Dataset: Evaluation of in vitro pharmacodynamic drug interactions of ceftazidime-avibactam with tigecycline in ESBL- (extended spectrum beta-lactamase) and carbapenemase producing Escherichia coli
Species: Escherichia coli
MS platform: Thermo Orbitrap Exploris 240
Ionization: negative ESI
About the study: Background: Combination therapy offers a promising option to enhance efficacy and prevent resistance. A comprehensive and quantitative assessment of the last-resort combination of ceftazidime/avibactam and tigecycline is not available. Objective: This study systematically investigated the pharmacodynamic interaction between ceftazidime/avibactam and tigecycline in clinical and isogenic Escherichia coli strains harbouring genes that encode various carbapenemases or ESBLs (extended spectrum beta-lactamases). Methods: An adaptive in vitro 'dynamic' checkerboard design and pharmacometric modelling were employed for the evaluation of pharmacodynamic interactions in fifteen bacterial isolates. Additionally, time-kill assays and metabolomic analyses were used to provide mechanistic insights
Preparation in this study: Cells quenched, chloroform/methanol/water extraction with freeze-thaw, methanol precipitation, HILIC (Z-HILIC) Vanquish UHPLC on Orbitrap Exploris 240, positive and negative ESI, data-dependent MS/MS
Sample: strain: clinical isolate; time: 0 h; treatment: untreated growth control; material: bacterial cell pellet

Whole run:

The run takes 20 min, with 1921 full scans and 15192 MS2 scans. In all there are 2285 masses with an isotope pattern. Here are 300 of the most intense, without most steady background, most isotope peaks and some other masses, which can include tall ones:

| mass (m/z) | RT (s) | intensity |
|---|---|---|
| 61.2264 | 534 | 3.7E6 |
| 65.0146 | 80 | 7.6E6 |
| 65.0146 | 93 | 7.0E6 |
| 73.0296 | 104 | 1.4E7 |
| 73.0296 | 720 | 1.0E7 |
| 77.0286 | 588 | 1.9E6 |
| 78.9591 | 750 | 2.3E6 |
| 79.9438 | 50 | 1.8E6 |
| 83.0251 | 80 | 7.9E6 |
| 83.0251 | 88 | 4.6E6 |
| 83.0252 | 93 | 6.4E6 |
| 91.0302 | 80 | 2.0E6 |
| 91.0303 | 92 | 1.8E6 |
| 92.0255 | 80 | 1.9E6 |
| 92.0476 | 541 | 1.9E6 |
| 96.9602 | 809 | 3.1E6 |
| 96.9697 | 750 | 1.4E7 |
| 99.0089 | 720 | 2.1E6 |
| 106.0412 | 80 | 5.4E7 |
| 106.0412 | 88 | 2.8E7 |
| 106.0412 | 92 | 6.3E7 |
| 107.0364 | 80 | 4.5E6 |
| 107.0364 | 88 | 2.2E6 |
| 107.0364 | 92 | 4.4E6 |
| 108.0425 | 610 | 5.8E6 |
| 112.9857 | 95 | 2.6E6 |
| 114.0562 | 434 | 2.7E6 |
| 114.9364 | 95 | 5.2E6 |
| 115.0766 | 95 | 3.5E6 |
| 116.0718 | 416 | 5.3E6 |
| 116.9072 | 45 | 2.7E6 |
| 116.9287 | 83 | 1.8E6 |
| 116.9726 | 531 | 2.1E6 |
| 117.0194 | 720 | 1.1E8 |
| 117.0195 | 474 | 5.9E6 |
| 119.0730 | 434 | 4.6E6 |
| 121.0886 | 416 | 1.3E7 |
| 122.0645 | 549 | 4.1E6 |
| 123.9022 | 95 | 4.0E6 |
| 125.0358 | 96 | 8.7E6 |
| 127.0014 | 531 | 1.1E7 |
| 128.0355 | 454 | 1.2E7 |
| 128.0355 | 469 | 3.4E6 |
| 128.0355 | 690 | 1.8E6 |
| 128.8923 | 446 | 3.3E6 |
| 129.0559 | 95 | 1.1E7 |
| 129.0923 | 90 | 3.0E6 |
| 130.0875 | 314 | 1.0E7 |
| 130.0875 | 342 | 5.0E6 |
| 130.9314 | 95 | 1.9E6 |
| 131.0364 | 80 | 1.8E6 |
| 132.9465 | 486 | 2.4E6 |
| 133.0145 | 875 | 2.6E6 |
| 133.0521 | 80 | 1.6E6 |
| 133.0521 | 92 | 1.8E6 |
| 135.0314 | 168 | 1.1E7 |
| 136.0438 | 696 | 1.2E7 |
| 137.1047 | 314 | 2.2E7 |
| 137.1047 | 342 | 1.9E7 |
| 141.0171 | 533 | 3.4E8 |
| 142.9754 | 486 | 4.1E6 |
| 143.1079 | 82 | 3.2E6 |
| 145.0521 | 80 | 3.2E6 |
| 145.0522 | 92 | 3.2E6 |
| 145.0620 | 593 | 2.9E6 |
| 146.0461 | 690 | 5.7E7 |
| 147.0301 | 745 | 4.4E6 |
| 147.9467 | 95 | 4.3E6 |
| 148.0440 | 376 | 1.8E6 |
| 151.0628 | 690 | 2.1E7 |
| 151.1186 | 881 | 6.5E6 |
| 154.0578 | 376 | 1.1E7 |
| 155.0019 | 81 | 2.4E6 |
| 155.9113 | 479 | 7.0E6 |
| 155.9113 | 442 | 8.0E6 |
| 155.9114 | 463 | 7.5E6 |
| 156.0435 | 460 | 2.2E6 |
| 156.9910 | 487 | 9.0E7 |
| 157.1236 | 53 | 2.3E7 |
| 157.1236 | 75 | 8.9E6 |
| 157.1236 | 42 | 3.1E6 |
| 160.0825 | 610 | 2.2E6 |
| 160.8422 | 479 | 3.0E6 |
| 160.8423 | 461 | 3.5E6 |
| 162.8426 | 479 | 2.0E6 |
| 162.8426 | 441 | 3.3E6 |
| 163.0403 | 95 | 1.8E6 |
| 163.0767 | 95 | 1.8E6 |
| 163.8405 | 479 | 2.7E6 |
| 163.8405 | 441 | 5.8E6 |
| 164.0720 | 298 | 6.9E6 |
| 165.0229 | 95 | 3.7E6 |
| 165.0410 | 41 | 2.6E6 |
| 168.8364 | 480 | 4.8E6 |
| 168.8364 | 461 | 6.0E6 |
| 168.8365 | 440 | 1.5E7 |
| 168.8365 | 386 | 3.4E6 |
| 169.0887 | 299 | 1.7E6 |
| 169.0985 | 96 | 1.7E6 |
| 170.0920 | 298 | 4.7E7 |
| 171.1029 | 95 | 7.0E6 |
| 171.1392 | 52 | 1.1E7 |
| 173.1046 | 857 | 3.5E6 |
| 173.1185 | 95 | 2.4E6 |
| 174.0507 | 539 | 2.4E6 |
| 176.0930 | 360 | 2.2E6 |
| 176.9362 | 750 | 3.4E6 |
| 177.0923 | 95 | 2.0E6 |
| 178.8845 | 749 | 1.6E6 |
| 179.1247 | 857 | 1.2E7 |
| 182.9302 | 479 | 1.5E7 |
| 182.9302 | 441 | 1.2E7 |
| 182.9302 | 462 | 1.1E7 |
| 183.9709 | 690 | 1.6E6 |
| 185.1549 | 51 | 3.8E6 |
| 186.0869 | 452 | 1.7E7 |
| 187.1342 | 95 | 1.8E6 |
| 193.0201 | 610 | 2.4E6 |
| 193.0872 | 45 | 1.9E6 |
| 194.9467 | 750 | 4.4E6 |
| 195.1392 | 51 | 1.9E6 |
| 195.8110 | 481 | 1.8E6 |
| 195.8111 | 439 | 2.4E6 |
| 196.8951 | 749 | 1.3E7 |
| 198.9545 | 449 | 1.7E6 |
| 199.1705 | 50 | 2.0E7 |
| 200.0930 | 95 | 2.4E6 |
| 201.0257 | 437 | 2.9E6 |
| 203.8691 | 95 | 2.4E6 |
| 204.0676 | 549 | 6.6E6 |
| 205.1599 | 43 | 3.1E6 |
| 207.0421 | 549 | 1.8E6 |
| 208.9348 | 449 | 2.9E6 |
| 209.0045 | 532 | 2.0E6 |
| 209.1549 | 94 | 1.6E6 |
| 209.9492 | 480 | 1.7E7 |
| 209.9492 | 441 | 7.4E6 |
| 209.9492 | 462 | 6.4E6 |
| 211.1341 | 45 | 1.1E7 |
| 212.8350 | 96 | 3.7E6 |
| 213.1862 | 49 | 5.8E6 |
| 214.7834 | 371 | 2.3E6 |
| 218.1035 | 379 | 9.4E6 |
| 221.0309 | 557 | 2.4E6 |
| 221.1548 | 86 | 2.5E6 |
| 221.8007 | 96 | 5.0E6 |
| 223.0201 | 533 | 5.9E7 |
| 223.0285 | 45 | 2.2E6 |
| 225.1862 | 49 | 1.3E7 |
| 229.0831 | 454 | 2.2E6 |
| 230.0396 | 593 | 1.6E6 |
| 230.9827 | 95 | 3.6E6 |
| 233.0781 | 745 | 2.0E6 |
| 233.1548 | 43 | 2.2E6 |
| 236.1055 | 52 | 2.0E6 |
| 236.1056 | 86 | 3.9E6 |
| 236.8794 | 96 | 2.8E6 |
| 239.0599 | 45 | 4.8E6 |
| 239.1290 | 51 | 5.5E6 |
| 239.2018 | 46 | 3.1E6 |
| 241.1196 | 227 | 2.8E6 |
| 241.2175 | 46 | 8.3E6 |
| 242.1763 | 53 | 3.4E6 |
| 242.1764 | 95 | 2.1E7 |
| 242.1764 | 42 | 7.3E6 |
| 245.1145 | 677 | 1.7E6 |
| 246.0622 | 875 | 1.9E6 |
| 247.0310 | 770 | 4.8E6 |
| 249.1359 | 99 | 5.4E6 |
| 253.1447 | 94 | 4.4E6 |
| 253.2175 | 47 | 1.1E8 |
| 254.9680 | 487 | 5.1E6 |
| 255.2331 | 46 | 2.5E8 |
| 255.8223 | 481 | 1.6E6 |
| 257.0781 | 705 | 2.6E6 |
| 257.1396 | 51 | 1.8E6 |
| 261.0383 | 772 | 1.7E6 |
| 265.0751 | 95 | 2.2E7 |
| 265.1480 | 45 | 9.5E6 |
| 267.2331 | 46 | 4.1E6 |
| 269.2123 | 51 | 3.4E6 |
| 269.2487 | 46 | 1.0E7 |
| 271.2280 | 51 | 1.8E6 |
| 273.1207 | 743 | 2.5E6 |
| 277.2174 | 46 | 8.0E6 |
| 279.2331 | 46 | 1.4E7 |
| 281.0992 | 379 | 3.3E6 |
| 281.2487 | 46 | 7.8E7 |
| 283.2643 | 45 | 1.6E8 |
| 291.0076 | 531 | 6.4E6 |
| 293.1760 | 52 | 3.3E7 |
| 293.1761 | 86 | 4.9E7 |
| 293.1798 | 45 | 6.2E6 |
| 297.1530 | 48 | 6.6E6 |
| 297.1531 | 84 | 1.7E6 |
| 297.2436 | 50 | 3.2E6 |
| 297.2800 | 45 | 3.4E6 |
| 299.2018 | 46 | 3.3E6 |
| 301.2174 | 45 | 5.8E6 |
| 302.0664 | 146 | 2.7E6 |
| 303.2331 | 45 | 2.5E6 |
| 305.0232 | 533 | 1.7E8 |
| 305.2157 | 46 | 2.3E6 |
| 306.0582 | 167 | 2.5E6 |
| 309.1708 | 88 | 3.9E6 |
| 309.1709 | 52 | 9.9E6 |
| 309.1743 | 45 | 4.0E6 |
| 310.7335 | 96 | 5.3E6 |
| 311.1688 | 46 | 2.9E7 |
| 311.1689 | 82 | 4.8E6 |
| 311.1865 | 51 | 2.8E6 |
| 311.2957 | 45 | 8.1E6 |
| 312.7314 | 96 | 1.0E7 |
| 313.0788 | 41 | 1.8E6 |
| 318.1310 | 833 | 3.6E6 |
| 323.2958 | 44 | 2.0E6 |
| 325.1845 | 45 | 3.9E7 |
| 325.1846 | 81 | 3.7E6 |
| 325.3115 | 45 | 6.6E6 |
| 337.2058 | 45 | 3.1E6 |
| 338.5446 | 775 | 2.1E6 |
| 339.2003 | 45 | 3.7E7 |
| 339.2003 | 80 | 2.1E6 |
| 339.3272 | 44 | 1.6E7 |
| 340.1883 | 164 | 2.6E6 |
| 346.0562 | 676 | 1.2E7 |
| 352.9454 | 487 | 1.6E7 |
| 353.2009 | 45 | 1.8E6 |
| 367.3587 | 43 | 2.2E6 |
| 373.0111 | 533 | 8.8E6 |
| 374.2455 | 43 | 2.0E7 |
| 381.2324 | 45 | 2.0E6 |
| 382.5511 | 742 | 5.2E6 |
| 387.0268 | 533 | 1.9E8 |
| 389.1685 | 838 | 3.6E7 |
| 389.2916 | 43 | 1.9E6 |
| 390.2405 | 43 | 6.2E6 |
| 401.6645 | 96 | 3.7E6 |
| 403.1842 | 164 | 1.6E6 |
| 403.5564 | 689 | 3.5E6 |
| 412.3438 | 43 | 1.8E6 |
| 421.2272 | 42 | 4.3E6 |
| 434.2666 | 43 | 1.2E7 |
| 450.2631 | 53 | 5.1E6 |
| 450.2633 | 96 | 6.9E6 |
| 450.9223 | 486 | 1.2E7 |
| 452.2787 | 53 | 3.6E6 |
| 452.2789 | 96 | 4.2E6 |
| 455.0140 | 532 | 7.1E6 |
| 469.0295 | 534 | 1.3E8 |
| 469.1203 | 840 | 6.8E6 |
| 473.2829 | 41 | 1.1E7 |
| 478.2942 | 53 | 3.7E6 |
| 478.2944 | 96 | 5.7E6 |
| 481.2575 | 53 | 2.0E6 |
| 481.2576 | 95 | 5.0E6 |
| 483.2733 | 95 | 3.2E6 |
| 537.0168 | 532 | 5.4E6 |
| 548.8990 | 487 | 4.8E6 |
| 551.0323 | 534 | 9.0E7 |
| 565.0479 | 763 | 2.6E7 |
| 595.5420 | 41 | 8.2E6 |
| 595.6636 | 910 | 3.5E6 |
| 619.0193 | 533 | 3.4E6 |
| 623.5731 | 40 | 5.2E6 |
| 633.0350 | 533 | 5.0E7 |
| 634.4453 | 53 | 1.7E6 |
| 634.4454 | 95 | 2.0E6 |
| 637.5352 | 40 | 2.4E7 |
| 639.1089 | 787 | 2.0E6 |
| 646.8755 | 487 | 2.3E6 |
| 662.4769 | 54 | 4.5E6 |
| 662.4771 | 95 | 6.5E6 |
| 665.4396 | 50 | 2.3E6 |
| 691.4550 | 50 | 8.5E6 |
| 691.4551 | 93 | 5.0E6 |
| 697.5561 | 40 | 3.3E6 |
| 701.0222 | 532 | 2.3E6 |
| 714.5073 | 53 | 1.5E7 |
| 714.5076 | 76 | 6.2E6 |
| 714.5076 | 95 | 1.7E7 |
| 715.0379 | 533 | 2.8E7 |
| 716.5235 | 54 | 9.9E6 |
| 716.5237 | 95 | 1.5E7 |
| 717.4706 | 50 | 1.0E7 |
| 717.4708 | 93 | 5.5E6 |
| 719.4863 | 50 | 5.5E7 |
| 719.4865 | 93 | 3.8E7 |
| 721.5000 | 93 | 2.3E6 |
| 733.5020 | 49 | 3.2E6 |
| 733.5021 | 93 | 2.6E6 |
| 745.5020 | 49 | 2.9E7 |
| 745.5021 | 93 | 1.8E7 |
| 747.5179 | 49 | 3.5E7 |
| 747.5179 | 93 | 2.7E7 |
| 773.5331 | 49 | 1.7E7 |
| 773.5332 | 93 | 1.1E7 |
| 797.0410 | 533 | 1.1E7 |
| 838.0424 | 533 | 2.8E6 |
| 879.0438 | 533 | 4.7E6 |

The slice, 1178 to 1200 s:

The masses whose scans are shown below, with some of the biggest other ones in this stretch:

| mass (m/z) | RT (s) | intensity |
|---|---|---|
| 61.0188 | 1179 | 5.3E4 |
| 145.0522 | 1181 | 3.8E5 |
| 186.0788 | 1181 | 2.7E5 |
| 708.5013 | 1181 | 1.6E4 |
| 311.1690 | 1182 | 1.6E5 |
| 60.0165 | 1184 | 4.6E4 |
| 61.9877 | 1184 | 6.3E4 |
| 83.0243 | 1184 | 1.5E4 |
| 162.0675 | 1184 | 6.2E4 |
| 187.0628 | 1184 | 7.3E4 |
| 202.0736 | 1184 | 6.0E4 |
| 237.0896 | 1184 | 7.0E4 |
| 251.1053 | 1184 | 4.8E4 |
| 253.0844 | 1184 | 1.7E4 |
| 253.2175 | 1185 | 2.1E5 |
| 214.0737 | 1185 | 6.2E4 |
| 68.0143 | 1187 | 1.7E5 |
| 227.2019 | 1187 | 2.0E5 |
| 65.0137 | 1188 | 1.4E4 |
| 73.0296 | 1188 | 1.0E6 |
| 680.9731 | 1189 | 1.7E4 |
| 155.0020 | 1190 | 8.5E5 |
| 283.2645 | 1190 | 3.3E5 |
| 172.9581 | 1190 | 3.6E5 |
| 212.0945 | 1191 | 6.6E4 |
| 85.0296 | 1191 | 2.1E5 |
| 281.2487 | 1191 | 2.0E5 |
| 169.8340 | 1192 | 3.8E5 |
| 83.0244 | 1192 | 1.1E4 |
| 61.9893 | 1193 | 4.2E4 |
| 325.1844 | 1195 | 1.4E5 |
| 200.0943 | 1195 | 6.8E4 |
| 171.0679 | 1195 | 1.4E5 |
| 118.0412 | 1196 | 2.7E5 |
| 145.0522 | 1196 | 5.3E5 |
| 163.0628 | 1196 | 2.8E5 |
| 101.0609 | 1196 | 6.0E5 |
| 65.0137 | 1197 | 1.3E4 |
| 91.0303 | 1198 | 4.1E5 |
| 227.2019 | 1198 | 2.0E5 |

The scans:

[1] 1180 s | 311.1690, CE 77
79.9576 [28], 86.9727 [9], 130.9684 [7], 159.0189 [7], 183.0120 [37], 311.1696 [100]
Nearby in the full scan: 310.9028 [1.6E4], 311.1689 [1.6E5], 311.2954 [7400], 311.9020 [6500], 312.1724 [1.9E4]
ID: Likely C11-LAS, CCCCCCC(CCCC)c1ccc(S(=O)(=O)O)cc1 or a close isomer (C17H28O3S, [M-H]-). Class: Benzene and substituted derivatives.
Chance of each structure for C17H28O3S [M-H]-: C11-LAS, CCCCCCC(CCCC)c1ccc(S(=O)(=O)O)cc1, p=0.11 | 4-undecan-3-ylbenzenesulfonic acid, CCCCCCCCC(CC)c1ccc(S(=O)(=O)O)cc1, p=0.05 | 4-undecylbenzenesulfonic acid, CCCCCCCCCCCc1ccc(S(=O)(=O)O)cc1, p=0.03 | other, p=0.81
Assigned peaks: 311.1696 C17H27O3S- (precursor) | 183.0120 C8H7O3S-

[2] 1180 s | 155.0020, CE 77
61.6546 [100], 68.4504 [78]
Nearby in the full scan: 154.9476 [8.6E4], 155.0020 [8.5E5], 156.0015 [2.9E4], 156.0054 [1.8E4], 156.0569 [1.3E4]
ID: Ion formula probably C3H7O5S-. A better scan would help confirm this.

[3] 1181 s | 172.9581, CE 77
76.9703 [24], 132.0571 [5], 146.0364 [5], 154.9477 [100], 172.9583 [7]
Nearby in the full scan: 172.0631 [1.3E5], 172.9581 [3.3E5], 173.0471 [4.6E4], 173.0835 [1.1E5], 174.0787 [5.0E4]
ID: Reads as inorganic or metal-containing ion. A better scan would help confirm this.

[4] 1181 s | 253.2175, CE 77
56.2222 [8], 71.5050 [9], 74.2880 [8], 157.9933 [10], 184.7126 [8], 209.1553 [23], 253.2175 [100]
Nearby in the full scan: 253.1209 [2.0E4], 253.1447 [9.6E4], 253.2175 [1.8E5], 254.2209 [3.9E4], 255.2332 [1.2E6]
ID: The ion is C16H29O2-. A better scan would help confirm this.

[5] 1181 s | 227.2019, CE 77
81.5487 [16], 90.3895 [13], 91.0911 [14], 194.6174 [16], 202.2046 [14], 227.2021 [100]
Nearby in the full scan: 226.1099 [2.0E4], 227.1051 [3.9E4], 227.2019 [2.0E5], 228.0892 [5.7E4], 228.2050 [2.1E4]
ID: The ion is C14H27O2-. A better scan would help confirm this.

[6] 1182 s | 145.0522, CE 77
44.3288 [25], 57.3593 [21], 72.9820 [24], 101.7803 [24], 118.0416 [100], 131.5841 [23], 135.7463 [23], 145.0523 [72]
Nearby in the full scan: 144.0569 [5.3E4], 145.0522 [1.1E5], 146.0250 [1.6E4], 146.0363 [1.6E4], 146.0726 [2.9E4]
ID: Ion C7H5N4-, likely [M-H]- of C7H6N4; structure open.

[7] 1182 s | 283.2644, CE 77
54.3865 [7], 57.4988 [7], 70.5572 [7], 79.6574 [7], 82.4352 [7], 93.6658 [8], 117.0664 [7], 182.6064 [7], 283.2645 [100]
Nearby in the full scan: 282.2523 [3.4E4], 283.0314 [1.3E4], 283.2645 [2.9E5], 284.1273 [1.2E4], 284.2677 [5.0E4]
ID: The ion is C18H35O2-. A better scan would help confirm this.

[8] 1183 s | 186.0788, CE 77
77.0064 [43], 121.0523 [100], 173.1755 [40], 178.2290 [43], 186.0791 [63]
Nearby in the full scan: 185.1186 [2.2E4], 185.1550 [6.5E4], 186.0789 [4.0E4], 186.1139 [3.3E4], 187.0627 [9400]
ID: Ion formula probably C9H8N5-. The spectrum may be mixed.

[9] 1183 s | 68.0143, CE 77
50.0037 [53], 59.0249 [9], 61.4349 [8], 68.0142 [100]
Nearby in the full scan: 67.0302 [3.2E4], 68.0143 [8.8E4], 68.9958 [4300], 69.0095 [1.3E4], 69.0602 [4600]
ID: Ion C3H2NO-, likely [M-H]- of C3H3NO; structure open. A better scan would help confirm this.
Assigned peaks: 68.0142 C3H2NO- (precursor) | 50.0037 C3N- (loss of H2O)

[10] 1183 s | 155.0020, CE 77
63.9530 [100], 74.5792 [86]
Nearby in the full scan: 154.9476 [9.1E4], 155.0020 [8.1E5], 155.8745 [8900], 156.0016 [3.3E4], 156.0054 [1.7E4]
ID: Ion formula probably C3H7O5S-. A better scan would help confirm this.

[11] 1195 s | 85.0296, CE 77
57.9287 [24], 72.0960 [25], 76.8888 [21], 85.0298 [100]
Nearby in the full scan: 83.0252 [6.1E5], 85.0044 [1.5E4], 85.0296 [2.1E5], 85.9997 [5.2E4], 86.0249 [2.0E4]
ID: Ion formula probably C4H5O2-.

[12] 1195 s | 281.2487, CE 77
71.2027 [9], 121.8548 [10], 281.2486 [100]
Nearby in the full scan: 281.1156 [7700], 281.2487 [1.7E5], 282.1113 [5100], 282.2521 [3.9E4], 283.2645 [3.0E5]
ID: The ion is C18H33O2-. A better scan would help confirm this.

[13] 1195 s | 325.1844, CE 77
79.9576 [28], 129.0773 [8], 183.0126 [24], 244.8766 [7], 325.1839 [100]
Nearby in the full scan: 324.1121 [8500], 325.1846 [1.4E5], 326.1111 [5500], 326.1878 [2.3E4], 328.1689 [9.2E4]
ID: Ion C18H29O3S-, likely [M-H]- of C18H30O3S; structure open.
Chance of each structure for C18H30O3S [M-H]-: 2-dodecylbenzenesulfonic acid, CCCCCCCCCCCCc1ccccc1S(=O)(=O)O, p=0.37 | 4-dodecan-3-ylbenzenesulfonic acid, CCCCCCCCCC(CC)c1ccc(S(=O)(=O)O)cc1, p=0.03 | other, p=0.60
Assigned peaks: 325.1839 C18H29O3S- (precursor) | 183.0126 C8H7O3S-

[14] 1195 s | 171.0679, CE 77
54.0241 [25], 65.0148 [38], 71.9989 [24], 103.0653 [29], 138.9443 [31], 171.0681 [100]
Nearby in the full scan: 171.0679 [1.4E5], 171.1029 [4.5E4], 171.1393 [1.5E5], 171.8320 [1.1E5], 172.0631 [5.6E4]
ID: The ion is C9H7N4-. A better scan would help confirm this. The spectrum may be mixed.

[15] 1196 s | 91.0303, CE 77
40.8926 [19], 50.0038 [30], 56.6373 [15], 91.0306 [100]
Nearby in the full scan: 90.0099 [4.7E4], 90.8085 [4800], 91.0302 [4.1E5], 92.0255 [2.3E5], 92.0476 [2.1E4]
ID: The ion is C5H3N2-. A better scan would help confirm this.

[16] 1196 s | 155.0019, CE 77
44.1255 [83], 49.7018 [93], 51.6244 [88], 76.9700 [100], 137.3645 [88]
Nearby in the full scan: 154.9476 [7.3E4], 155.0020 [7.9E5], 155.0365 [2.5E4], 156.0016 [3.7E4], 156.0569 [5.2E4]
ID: Ion formula probably C3H7O5S-. A better scan would help confirm this.

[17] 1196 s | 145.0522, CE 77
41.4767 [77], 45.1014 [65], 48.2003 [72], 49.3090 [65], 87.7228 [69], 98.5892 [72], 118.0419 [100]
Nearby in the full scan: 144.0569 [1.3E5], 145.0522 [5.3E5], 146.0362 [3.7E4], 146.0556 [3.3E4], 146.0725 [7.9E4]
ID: The ion is C7H5N4-. A better scan would help confirm this. Much of the strong signal is not assigned to this ion.

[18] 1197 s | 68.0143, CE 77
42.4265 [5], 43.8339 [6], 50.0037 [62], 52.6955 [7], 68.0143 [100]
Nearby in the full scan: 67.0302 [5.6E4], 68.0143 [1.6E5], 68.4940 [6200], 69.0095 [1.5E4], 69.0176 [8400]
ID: Ion C3H2NO-, likely [M-H]- of C3H3NO; structure open. A better scan would help confirm this.
Assigned peaks: 68.0143 C3H2NO- (precursor) | 50.0037 C3N- (loss of H2O)

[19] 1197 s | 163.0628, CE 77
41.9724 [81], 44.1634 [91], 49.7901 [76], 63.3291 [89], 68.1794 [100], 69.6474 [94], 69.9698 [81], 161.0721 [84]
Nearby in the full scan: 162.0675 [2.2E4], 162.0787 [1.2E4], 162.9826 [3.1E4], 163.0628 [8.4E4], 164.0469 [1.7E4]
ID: Ion formula probably C7H7N4O-. A better scan would help confirm this. Much of the strong signal is not assigned to this ion.

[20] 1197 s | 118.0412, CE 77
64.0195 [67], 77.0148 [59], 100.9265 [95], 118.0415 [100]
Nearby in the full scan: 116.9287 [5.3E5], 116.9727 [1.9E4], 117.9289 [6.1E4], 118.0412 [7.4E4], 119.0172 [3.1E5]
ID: Ion C6H4N3-, likely [M-H]- of C6H5N3; structure open.
Chance of each structure for C6H5N3 [M-H]-: 5-methyl-4-methylidenepyrazole-3-carbonitrile, C=C1C(C)=NN=C1C#N, p=0.06 | 3-methylpyrrolo[3,4-c]pyrazole, CC1=NN=C2C=NC=C12, p=0.04 | other, p=0.90
Assigned peaks: 118.0415 C6H4N3- (precursor) | 77.0148 C4HN2- (loss of C2H3N) | 64.0195 C4H2N- (loss of C2H2N2)

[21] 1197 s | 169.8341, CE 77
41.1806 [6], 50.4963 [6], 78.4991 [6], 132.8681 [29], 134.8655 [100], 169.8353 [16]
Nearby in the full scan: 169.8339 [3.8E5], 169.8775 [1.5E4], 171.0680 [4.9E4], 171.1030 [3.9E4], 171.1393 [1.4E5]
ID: Reads as inorganic or metal-containing ion. A better scan would help confirm this.

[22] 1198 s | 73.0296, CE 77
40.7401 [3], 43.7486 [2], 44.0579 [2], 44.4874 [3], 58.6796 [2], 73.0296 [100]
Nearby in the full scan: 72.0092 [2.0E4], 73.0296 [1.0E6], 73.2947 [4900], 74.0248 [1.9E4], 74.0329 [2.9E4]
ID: The ion is C3H5O2-. A better scan would help confirm this.

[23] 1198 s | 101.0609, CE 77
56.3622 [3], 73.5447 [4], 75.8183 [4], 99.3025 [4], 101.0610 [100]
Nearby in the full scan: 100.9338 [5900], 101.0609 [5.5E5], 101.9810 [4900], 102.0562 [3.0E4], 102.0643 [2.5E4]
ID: The ion is C5H9O2-. A better scan would help confirm this.

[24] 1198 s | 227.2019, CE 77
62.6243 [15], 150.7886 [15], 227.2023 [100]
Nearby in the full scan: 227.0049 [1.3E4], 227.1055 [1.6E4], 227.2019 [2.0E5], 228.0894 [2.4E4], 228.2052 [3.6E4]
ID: The ion is C14H27O2-. A better scan would help confirm this.

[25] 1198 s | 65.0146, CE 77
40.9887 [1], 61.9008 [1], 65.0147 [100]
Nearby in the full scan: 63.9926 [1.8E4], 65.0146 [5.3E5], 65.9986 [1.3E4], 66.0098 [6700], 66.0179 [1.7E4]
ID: The ion is C3HN2-. Possibly formed in the source.

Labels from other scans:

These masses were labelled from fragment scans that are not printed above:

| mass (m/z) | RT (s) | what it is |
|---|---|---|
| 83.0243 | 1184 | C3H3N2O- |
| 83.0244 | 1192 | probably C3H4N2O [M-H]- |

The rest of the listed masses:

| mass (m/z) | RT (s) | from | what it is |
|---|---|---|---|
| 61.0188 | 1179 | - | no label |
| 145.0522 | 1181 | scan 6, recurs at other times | probably C7H6N4 [M-H]- (perhaps background, or a peak's tail) |
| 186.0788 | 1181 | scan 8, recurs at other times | tentatively C9H8N5- (the spectrum may be mixed) (perhaps background, or a peak's tail) |
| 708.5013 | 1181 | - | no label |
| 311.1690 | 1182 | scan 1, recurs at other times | likely C11-LAS or an isomer, C17H28O3S [M-H]-, usually a lab contaminant (perhaps background, or a peak's tail) |
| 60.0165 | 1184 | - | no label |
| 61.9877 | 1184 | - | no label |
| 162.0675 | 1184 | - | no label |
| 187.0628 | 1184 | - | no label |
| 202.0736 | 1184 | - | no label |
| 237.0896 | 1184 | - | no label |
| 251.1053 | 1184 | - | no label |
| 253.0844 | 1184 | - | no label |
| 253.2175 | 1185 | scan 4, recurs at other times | probably C16H29O2- (perhaps background, or a peak's tail) |
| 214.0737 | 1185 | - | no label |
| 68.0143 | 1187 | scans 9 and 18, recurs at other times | probably C3H3NO [M-H]- (perhaps background, or a peak's tail) |
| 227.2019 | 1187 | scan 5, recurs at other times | probably C14H27O2- (perhaps background, or a peak's tail) |
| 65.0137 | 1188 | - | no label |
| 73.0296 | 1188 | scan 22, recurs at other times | probably C3H5O2- (perhaps background, or a peak's tail) |
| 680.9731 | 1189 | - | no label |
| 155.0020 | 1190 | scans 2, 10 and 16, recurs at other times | tentatively C3H7O5S- (perhaps background, or a peak's tail) |
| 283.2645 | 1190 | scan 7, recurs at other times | probably C18H35O2- (perhaps background, or a peak's tail) |
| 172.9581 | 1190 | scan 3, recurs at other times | probably an inorganic or metal-containing ion (perhaps background, or a peak's tail) |
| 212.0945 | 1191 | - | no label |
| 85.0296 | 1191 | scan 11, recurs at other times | tentatively C4H5O2- (perhaps background, or a peak's tail) |
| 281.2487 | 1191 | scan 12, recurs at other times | probably C18H33O2- (perhaps background, or a peak's tail) |
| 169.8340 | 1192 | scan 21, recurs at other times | probably an inorganic or metal-containing ion (perhaps background, or a peak's tail) |
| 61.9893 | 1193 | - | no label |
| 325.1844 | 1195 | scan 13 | probably C18H30O3S [M-H]- |
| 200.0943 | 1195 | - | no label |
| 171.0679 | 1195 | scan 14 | probably C9H7N4- (the spectrum may be mixed) |
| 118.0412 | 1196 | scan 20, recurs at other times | probably C6H5N3 [M-H]- (perhaps background, or a peak's tail) |
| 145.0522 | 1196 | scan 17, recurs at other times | probably C7H5N4- (the spectrum may be mixed) (perhaps background, or a peak's tail) |
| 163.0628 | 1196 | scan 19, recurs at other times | tentatively C7H7N4O- (the spectrum may be mixed) (perhaps background, or a peak's tail) |
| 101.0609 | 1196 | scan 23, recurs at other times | probably C5H9O2- (perhaps background, or a peak's tail) |
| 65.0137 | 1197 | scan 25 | probably C3HN2- |
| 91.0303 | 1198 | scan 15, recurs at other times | probably C5H3N2- (perhaps background, or a peak's tail) |
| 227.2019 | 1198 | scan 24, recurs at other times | probably C14H27O2- (perhaps background, or a peak's tail) |